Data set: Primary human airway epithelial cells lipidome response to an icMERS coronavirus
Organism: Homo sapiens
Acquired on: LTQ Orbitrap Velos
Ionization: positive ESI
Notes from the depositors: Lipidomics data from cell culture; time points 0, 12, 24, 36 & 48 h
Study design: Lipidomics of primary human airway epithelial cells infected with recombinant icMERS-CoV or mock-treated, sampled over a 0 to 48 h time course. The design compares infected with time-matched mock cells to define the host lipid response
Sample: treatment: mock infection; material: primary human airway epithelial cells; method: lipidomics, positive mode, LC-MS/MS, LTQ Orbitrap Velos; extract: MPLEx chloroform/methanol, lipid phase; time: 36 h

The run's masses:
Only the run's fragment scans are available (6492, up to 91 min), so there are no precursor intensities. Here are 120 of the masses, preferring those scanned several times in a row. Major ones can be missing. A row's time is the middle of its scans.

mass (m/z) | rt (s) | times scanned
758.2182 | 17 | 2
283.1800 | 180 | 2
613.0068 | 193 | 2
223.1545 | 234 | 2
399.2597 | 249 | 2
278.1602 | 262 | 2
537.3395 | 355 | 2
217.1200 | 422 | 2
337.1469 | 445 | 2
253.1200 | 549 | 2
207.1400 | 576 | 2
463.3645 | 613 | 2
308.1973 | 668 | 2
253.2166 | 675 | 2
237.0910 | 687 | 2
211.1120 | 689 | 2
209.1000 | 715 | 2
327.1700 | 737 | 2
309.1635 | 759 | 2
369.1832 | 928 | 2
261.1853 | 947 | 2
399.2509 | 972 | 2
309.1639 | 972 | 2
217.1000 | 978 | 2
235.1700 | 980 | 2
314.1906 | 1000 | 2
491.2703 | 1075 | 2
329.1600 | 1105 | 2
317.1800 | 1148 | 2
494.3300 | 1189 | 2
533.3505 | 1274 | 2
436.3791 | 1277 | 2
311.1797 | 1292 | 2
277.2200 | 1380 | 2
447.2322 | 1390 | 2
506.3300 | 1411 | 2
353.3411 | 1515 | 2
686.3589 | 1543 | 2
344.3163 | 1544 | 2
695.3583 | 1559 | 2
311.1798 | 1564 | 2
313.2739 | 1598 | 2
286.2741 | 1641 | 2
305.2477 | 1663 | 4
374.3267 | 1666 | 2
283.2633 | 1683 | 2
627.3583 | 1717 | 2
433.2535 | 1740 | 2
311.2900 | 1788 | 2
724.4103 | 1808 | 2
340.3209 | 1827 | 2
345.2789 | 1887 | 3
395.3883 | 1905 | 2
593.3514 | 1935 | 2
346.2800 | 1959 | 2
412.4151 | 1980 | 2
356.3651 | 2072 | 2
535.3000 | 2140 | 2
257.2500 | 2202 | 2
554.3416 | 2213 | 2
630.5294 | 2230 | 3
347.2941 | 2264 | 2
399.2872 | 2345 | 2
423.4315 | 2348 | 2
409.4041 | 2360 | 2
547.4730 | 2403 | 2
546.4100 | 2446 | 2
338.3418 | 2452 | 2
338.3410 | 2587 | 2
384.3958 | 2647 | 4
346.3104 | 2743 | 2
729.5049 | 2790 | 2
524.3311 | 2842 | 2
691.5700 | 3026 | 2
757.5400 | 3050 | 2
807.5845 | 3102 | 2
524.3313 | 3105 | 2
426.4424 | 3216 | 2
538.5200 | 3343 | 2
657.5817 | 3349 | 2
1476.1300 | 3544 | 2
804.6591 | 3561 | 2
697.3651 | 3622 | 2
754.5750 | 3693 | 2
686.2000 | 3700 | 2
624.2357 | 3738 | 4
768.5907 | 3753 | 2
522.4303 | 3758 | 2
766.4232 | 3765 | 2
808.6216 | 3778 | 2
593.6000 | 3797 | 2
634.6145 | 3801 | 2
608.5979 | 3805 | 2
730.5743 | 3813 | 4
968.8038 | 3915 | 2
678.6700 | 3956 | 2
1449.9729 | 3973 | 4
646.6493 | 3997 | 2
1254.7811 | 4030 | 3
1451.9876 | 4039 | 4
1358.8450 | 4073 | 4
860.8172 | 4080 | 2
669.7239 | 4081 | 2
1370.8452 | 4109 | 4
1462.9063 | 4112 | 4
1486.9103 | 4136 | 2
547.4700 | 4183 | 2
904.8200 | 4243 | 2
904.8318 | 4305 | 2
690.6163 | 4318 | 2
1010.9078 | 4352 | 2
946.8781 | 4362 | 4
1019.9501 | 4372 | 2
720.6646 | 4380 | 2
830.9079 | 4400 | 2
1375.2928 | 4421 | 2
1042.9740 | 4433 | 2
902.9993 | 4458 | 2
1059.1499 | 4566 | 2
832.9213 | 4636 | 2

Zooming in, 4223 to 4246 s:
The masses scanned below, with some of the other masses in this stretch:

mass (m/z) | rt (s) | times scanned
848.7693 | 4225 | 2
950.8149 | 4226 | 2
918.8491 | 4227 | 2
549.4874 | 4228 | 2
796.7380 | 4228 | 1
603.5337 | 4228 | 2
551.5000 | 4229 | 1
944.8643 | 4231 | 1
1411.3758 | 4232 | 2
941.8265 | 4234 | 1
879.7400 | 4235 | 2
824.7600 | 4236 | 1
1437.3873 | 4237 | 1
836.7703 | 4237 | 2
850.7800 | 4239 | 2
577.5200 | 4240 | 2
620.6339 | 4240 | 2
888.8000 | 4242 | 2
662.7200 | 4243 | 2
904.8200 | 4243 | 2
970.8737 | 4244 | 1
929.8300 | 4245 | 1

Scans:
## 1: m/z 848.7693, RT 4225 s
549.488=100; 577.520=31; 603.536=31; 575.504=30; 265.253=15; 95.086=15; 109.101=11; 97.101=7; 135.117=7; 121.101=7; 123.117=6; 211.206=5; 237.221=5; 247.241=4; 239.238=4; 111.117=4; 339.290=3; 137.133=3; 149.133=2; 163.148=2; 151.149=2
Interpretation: [M+NH4]+ of TG 50:2, C53H98O6 (rule-based lipid annotation).
Fragment ions: m/z 603.536 C39H71O4+ | m/z 577.520 C37H69O4+ | m/z 575.504 C37H67O4+ | m/z 549.488 C35H65O4+ | m/z 265.253 C18H33O+ | m/z 247.241 C18H31+ | m/z 239.238 C16H31O+ | m/z 237.221 C16H29O+ | m/z 211.206 C14H27O+ | m/z 135.117 C10H15+ | m/z 123.117 C9H15+ | m/z 121.101 C9H13+ | m/z 109.101 C8H13+ | m/z 97.101 C7H13+ | m/z 95.086 C7H11+

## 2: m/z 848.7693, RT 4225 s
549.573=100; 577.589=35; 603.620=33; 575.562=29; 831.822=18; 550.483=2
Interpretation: Ion formula C53H102NO6+; adduct and structure open. A better scan would help confirm this.

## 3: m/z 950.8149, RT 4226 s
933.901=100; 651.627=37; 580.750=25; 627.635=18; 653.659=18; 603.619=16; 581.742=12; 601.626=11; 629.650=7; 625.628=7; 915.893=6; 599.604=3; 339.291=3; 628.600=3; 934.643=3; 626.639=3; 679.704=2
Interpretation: Best ion formula, uncertain: C61H108NO6+.

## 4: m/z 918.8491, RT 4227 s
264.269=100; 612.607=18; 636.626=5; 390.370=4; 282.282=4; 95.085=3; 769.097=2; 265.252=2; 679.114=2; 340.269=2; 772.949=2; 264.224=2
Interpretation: Best ion formula, uncertain: C58H112NO6+. A better scan would help confirm this.
Fragment ions: m/z 612.607 C42H78NO+ | m/z 264.269 C18H34N+

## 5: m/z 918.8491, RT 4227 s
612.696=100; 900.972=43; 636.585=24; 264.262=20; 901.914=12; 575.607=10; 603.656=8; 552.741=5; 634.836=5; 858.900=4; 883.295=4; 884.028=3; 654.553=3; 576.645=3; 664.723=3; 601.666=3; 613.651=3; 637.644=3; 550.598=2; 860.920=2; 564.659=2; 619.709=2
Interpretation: Best ion formula, uncertain: C58H112NO6+.

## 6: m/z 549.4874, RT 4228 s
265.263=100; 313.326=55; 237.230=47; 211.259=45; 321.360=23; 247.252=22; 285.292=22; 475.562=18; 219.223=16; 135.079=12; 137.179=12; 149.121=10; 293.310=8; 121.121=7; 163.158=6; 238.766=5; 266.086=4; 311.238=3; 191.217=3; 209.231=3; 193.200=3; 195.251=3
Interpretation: Ion formula C35H65O4+; adduct and structure open. A better scan would help confirm this.

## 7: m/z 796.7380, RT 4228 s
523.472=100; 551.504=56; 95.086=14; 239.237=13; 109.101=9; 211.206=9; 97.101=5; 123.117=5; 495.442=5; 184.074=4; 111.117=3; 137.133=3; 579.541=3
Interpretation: [M+NH4]+ of TG 46:0, C49H94O6 (rule-based lipid annotation).
Fragment ions: m/z 551.504 C35H67O4+ | m/z 523.472 C33H63O4+ | m/z 495.442 C31H59O4+ | m/z 239.237 C16H31O+ | m/z 211.206 C14H27O+ | m/z 123.117 C9H15+ | m/z 109.101 C8H13+ | m/z 97.101 C7H13+ | m/z 95.086 C7H11+

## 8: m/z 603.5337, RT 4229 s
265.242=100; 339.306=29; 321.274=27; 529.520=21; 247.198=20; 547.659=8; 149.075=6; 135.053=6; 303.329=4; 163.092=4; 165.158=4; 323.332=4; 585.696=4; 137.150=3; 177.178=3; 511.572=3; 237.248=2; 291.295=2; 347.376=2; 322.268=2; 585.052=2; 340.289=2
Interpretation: Ion formula C39H71O4+; adduct and structure open. A better scan would help confirm this.

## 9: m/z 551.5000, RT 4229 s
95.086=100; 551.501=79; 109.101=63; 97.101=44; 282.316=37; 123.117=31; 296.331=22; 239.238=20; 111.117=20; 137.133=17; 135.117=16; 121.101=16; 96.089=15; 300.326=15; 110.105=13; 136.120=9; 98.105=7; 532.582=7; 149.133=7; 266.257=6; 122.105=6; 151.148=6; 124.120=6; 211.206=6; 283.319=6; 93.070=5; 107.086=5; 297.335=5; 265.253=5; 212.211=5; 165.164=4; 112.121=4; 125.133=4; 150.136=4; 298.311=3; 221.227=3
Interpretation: Small ions: 151.148 C11H19+, 149.133 C11H17+, 137.133 C10H17+, 135.117 C10H15+, 123.117 C9H15+, 121.101 C9H13+, 111.117 C8H15+, 109.101 C8H13+, 107.086 C8H11+, 97.101 C7H13+, 95.086 C7H11+, 93.070 C7H9+.

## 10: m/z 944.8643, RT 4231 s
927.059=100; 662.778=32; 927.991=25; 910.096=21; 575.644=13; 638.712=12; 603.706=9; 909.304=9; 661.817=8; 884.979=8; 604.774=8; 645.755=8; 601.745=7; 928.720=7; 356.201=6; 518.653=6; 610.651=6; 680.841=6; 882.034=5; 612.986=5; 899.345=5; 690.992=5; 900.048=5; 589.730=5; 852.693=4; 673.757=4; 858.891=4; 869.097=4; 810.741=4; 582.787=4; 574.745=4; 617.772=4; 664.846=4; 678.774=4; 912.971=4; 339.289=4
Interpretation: Best ion formula, uncertain: C60H114NO6+.

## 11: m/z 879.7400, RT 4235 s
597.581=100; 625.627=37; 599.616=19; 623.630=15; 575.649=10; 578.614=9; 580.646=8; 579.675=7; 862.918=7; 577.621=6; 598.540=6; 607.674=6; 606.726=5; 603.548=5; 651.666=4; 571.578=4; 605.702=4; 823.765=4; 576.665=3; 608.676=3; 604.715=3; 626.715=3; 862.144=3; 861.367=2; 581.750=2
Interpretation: C55H100NaO6+; most likely C55H100O6 as [M+Na]+. No structure assigned. Likely class: Glycerolipids. A better scan would help confirm this.
Fragment ions: m/z 651.666 C43H87O3+ | m/z 607.674 C42H87O+ | m/z 603.548 C41H72NaO+ | m/z 599.616 C42H79O+ | m/z 597.581 C38H77O4+ | m/z 575.649 C41H83+ | m/z 571.578 C38H76NaO+

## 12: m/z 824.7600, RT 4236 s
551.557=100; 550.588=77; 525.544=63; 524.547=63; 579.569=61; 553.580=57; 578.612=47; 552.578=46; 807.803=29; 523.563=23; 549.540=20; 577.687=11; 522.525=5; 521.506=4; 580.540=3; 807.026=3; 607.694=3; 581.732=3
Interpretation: Best ion formula, uncertain: C51H100NO6+. The selected precursor is its M+2 isotope peak.

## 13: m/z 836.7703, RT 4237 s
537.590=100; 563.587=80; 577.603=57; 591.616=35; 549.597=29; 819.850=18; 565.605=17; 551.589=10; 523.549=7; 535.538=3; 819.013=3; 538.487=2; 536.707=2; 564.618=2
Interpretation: Ion formula C52H102NO6+; adduct and structure open. A better scan would help confirm this.

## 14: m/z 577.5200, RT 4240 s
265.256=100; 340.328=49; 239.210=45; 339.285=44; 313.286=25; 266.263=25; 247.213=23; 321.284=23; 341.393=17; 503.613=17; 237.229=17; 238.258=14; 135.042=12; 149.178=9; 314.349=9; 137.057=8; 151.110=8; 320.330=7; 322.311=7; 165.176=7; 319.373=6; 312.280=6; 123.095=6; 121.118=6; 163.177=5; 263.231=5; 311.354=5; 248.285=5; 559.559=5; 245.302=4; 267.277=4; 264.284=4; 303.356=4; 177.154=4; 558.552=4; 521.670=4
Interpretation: Ion formula C37H69O4+; adduct and structure open. A better scan would help confirm this.

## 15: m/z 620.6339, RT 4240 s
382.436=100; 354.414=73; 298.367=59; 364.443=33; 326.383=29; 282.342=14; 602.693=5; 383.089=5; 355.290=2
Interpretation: Ion formula C41H82NO2+; adduct and structure open. A better scan would help confirm this. Some main peaks are unassigned, so the spectrum may be mixed.

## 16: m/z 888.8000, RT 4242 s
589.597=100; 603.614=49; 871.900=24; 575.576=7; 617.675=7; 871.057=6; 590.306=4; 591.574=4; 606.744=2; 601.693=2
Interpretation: Best ion formula, uncertain: C56H106NO6+.

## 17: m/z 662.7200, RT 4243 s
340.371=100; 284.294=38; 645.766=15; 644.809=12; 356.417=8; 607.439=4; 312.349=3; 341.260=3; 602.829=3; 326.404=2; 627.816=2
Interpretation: Tentative formulas, best first: C45H92NO+ 0.27.

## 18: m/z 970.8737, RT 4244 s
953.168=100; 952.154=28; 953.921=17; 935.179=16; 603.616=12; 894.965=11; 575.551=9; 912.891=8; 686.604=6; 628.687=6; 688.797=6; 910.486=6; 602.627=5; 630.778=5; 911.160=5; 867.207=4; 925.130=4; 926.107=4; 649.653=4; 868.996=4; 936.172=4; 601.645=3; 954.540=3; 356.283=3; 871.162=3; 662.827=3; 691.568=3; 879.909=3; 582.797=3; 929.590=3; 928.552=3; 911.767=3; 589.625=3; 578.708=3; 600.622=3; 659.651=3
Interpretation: Best ion formula, uncertain: C62H116NO6+. A better scan would help confirm this. Some main peaks are unassigned, so the spectrum may be mixed.

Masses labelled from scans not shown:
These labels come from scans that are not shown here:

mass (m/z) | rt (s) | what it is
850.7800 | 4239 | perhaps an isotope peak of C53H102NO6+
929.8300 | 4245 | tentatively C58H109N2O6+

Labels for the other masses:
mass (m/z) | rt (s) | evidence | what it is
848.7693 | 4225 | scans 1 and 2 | TG 50:2, C53H98O6 [M+NH4]+
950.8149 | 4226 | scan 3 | tentatively C61H108NO6+
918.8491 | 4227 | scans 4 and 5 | tentatively C58H112NO6+
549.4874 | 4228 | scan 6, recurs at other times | probably C35H65O4+ (perhaps background, or a peak's tail)
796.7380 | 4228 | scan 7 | TG 46:0, C49H94O6 [M+NH4]+
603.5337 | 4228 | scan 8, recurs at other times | probably C39H71O4+ (perhaps background, or a peak's tail)
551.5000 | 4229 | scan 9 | not assigned
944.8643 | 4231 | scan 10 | tentatively C60H114NO6+
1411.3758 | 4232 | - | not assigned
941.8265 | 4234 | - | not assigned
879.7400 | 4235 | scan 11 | probably C55H100O6 [M+Na]+
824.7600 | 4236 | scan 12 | perhaps an isotope peak of C51H100NO6+
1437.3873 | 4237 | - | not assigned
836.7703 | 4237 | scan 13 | probably C52H102NO6+
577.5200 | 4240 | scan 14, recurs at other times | probably C37H69O4+ (perhaps background, or a peak's tail)
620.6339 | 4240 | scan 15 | probably C41H82NO2+ (the spectrum may be mixed)
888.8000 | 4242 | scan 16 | tentatively C56H106NO6+
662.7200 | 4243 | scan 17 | not assigned
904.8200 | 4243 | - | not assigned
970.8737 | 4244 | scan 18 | tentatively C62H116NO6+ (the spectrum may be mixed)